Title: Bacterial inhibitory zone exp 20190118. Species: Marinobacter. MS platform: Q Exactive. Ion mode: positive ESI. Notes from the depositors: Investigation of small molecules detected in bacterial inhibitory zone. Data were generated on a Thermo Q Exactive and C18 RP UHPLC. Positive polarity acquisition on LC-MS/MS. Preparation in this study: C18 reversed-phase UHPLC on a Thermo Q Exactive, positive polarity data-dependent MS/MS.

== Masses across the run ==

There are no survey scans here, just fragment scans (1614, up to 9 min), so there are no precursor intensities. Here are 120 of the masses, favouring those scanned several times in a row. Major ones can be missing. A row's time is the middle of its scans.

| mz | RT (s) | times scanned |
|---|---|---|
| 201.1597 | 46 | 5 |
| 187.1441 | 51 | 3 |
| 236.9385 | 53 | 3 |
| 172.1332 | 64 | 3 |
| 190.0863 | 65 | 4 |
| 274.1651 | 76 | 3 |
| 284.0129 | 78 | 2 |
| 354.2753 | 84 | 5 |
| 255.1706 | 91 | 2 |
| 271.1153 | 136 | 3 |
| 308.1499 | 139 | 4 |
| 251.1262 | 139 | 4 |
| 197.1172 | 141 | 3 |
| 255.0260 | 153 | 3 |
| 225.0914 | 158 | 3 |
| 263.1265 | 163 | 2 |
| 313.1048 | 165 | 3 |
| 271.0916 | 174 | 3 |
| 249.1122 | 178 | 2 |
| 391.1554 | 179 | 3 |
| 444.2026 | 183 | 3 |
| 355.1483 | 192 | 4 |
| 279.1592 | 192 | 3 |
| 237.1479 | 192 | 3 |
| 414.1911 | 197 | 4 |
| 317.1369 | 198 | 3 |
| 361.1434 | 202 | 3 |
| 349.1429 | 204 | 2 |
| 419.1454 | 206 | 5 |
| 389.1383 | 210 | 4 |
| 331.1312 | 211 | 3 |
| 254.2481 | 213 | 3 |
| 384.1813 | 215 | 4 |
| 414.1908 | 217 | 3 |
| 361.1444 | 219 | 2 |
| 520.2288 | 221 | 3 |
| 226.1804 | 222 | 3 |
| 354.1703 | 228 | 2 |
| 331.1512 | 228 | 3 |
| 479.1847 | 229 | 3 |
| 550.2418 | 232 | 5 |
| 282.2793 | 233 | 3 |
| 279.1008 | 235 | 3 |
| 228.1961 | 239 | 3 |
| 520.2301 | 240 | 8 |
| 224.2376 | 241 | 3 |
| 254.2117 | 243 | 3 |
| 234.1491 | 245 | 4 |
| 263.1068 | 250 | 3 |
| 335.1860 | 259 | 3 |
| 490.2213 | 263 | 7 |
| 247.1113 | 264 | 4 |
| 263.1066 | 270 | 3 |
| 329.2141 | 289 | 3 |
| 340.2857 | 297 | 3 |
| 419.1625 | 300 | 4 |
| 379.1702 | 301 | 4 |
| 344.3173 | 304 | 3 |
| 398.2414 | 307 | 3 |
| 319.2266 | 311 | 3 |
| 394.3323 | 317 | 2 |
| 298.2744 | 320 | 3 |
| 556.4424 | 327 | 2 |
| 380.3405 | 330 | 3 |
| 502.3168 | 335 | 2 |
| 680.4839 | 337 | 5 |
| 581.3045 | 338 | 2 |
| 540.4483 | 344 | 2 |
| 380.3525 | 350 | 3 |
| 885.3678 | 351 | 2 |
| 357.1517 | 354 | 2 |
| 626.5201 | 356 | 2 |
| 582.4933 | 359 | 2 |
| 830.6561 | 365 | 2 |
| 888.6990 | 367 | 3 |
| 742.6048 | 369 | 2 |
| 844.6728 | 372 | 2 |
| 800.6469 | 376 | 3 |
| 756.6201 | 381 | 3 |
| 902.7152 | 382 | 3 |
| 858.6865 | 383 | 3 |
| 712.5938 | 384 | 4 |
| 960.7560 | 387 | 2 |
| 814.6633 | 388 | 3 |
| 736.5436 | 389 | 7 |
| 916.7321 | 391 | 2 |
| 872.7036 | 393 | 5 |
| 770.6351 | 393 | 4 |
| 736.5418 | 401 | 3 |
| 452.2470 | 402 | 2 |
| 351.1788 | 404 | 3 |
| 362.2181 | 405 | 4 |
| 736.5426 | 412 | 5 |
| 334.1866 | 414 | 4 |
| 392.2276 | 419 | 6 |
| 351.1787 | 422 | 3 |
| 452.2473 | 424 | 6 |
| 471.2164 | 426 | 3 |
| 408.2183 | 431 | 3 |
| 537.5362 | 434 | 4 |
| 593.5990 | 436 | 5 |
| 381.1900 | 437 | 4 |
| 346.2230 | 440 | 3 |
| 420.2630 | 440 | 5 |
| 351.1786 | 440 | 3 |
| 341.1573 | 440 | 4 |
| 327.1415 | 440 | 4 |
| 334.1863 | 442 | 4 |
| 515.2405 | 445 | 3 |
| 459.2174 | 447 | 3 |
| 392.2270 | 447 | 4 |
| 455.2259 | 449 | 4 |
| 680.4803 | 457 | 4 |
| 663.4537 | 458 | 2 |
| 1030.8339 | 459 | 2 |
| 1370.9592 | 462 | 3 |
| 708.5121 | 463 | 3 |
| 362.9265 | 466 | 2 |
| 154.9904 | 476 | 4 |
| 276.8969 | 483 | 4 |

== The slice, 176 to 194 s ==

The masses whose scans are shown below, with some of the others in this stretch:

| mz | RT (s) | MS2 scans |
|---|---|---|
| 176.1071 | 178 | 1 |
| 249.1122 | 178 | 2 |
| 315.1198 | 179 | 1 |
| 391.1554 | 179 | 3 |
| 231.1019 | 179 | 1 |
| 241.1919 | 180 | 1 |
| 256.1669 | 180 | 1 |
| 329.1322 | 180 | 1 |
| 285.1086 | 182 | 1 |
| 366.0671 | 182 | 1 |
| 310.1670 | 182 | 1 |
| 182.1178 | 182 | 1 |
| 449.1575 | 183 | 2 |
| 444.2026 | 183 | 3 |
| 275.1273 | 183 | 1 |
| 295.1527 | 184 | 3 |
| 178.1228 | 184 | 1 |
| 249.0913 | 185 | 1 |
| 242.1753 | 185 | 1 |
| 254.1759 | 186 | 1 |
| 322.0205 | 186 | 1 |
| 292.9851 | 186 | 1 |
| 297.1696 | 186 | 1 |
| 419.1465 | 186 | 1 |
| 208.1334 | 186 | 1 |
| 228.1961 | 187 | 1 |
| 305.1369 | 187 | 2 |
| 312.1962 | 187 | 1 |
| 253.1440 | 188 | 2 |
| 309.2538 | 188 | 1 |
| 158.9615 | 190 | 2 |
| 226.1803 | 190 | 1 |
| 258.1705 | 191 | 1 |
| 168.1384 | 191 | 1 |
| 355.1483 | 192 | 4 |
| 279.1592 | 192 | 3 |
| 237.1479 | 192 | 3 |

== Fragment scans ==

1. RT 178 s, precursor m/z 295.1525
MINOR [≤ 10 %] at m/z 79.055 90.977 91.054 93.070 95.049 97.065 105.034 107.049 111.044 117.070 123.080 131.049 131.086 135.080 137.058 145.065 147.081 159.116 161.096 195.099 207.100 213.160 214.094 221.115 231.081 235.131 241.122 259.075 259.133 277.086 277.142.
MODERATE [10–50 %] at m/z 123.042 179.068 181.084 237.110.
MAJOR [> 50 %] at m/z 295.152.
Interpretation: Formula candidates: C14H24NaO5+ 0.09. Neutral losses: H2O to 277.142, 3 H2O to 241.122, C2H4O2 to 235.131. Fragments with one fitting formula: 131.086 C10H11+, 117.070 C9H9+, 93.070 C7H9+, 91.054 C7H7+, 79.055 C6H7+.

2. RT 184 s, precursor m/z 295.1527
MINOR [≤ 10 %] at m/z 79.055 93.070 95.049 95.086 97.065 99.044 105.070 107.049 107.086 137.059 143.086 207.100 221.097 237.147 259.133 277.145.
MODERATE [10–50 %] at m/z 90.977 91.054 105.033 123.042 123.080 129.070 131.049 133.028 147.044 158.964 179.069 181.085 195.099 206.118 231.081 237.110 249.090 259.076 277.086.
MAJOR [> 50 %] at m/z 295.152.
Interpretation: Neutral losses: 2 H2O to 259.133. Fragments with one fitting formula: 143.086 C11H11+, 129.070 C10H9+, 107.086 C8H11+, 105.070 C8H9+, 95.086 C7H11+, 93.070 C7H9+, 91.054 C7H7+, 79.055 C6H7+.

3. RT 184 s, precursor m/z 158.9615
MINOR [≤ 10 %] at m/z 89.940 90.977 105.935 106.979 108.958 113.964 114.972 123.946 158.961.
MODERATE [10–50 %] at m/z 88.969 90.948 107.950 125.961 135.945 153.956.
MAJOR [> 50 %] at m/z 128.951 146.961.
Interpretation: Likely salt cluster ion.

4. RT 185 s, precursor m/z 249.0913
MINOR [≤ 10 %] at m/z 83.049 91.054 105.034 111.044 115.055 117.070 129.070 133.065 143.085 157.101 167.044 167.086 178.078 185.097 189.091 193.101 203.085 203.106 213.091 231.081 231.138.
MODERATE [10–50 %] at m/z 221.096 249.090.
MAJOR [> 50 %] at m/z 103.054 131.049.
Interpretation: Ion formula C17H13O2+; adduct and structure open.
Fragment ions:
- 103.054 C8H7+ (C9H6O2 lost)
- 105.034 C7H5O+ (C10H8O lost)
- 111.044 C6H7O2+ (C11H6 lost)
- 115.055 C9H7+ (C8H6O2 lost)
- 131.049 C9H7O+ (C8H6O lost)
- 133.065 C9H9O+ (C8H4O lost)
- 193.101 C15H13+ (C2O2 lost)
- 203.085 C16H11+ (CH2O2 lost)
- 221.096 C16H13O+ (CO lost)
- 231.081 C17H11O+ (H2O lost)
- 249.090 C17H13O2+ (precursor)

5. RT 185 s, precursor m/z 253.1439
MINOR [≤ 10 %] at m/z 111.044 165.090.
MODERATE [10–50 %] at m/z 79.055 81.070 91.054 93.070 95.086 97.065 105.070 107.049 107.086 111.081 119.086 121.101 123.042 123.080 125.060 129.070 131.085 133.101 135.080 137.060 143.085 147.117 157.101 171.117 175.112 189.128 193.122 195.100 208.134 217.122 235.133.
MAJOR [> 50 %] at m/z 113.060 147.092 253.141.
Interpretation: Neutral losses: H2O to 235.133, 2 H2O to 217.122, CH2O2 + H2O to 189.128, C6H10O4 to 107.086. Fragments with one fitting formula: 147.117 C11H15+, 147.092 C9H11N2+, 133.101 C10H13+, 131.085 C10H11+, 121.101 C9H13+, 119.086 C9H11+, 107.086 C8H11+, 105.070 C8H9+, 95.086 C7H11+, 93.070 C7H9+, 91.054 C7H7+, 81.070 C6H9+, 79.055 C6H7+.

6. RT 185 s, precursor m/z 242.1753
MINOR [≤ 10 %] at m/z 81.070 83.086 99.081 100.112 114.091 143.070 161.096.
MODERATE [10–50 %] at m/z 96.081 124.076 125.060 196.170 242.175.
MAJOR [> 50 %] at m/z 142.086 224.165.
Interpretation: [M+H]+ of C13H23NO3; best candidate, uncertain: 7-(cyclohexylamino)-7-oxoheptanoic acid, O=C(O)CCCCCC(=O)NC1CCCCC1. Likely class: Fatty Acyls.
Fragment ions:
- 83.086 C6H11+ (C7H13NO3 lost)
- 96.081 C6H10N+ (C7H14O3 lost)
- 99.081 C6H11O+ (C7H13NO2 lost)
- 100.112 C6H14N+ (C7H10O3 lost)
- 114.091 C6H12NO+ (C7H12O2 lost)
- 124.076 C7H10NO+ (C6H14O2 lost)
- 125.060 C7H9O2+ (C6H15NO lost)
- 142.086 C7H12NO2+ (C6H12O lost)
- 196.170 C12H22NO+ (CH2O2 lost)
- 224.165 C13H22NO2+ (H2O lost)
- 242.175 C13H24NO3+ (precursor)
Chance of each structure for C13H23NO3 [M+H]+:
- 7-(cyclohexylamino)-7-oxoheptanoic acid, O=C(O)CCCCCC(=O)NC1CCCCC1, p=59%
- something else, p=41%

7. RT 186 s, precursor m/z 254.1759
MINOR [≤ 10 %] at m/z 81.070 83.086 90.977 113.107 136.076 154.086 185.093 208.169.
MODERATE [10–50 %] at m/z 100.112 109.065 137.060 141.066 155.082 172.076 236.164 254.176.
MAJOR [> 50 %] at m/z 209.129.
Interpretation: Tentative composition C14H24NO3+. Much of the strong signal is not assigned to this ion.

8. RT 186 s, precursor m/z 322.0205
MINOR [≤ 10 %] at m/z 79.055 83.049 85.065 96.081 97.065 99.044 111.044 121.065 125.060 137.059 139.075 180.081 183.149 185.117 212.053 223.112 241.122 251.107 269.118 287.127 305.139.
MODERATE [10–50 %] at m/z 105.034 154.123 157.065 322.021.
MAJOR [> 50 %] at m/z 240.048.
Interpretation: Formula candidates: C14H12NO4S2+ 0.26; C8H11F3NO7S+ 0.15.

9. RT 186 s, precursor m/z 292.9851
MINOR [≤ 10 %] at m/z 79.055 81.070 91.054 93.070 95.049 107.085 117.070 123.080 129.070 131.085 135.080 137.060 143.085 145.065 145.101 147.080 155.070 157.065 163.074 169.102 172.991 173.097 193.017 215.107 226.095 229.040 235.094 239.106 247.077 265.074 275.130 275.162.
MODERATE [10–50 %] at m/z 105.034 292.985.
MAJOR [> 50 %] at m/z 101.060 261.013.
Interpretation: Tentative composition C10H10N2NaOS3+. Another ion of the same compound would help confirm this.

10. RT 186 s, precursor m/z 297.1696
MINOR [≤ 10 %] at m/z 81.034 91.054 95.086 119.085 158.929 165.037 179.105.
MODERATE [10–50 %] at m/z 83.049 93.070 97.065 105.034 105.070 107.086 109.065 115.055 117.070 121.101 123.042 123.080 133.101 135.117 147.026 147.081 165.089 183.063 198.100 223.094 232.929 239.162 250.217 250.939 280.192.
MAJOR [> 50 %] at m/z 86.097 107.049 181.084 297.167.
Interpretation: Neutral losses: C6H10O5 to 135.117. Fragments with one fitting formula: 135.117 C10H15+, 133.101 C10H13+, 121.101 C9H13+, 119.085 C9H11+, 117.070 C9H9+, 115.055 C9H7+, 107.086 C8H11+, 105.070 C8H9+, 95.086 C7H11+, 93.070 C7H9+, 91.054 C7H7+, 86.097 C5H12N+.

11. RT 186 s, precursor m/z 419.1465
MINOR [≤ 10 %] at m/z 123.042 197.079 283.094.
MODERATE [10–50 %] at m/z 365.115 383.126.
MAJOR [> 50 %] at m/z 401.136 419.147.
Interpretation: Formula candidates: C23H24NaO6+ 0.73. The first would be C23H24O6 as [M+Na]+. If C23H24NaO6+: assigned product ions: 401.136 C23H22NaO5+, 123.042 C5H8NaO2+. Neutral losses: H2O to 401.136, 2 H2O to 383.126, 3 H2O to 365.115.

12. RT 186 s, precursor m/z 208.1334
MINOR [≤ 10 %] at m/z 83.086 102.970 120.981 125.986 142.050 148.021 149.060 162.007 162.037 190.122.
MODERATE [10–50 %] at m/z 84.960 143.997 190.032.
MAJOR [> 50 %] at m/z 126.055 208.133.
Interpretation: Tentative composition C12H18NO2+.
Fragment ions:
- 83.086 C6H11+ (C6H7NO2 lost)
- 126.055 C6H8NO2+ (C6H10 lost)
- 208.133 C12H18NO2+ (precursor)

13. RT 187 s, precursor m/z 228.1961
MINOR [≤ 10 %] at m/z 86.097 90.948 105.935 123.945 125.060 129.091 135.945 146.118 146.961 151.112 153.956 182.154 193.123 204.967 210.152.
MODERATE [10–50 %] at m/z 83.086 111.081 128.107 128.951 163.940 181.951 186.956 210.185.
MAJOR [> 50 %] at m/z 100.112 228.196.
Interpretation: Likely formula C13H25NO2 ([M+H]+, ion C13H26NO2+).
Fragment ions:
- 83.086 C6H11+ (C7H15NO2 lost)
- 100.112 C6H14N+ (C7H12O2 lost)
- 111.081 C7H11O+ (C6H15NO lost)
- 125.060 C7H9O2+
- 128.107 C7H14NO+ (C6H12O lost)
- 129.091 C7H13O2+ (C6H13N lost)
- 182.154 C11H20NO+ (C2H6O lost)
- 210.185 C13H24NO+ (H2O lost)
- 228.196 C13H26NO2+ (precursor)

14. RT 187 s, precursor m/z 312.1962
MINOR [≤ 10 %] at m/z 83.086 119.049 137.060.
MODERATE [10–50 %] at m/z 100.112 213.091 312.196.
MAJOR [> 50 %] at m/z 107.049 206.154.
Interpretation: Likely formula C20H25NO2 ([M+H]+, ion C20H26NO2+).
Fragment ions:
- 100.112 C6H14N+
- 107.049 C7H7O+
- 119.049 C8H7O+ (C12H19NO lost)
- 206.154 C13H20NO+ (C7H6O lost)
- 213.091 C14H13O2+ (C6H13N lost)
- 312.196 C20H26NO2+ (precursor)

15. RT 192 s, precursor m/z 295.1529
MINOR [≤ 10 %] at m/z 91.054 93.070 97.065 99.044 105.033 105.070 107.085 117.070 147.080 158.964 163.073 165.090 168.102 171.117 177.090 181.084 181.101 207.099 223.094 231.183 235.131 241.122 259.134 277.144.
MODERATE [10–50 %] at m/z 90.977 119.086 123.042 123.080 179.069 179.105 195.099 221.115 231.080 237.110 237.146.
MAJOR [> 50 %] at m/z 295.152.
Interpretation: Tentative composition C16H23O5+. The call may need more than this one scan.

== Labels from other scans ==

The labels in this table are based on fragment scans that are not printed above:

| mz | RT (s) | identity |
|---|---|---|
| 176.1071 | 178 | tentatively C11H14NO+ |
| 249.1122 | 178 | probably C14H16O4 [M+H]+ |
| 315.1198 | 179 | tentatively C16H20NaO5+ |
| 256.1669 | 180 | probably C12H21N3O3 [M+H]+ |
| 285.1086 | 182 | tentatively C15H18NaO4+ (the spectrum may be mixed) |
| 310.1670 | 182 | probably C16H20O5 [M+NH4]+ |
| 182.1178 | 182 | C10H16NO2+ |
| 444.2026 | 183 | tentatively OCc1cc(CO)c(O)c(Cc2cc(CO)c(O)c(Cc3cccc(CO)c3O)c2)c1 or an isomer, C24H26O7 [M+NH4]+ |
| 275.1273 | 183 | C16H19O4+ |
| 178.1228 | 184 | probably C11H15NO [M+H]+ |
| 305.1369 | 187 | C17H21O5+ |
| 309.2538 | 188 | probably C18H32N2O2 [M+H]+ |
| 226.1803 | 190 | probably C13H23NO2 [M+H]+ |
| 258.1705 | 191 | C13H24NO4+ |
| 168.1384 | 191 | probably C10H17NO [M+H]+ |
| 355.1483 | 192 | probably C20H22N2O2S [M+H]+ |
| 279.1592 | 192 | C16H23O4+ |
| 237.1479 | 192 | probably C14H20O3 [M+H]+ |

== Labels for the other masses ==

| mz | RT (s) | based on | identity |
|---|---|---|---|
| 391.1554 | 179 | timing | probably [M+H-2H2O]+ of the molecule that gives 444.2026 (C24H26O7) |
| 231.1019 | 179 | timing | probably [M+H-H2O]+ of the molecule that gives 249.1122 (C14H16O4) |
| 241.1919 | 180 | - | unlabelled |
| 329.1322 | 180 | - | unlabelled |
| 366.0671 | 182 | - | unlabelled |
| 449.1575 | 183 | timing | probably [M+Na]+ of the molecule that gives 444.2026 (C24H26O7) |
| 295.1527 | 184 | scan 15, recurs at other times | tentatively C16H23O5+ (perhaps background, or a peak's tail) |
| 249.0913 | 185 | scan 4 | C17H13O2+ |
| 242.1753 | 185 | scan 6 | tentatively 7-(cyclohexylamino)-7-oxoheptanoic acid, C13H23NO3 [M+H]+ |
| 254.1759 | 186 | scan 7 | tentatively C14H24NO3+ (the spectrum may be mixed) |
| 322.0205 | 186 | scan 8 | unlabelled |
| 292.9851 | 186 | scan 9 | tentatively C10H10N2NaOS3+ |
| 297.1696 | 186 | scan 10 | unlabelled |
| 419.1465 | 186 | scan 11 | unlabelled |
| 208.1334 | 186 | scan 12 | tentatively C12H18NO2+ |
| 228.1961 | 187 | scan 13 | probably C13H25NO2 [M+H]+ |
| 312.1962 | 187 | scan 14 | probably C20H25NO2 [M+H]+ |
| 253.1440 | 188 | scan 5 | unlabelled |
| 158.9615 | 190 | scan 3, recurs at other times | probably a salt cluster ion (perhaps background, or a peak's tail) |

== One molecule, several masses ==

- At 178 s, 2 masses probably come from one molecule, C14H16O4: 249.1122 [M+H]+ and 231.1019 [M+H-H2O]+.
- At 183 s, 3 masses probably come from one molecule, tentatively OCc1cc(CO)c(O)c(Cc2cc(CO)c(O)c(Cc3cccc(CO)c3O)c2)c1 or an isomer (C24H26O7): 444.2026 [M+NH4]+, 449.1575 [M+Na]+ and 391.1554 [M+H-2H2O]+.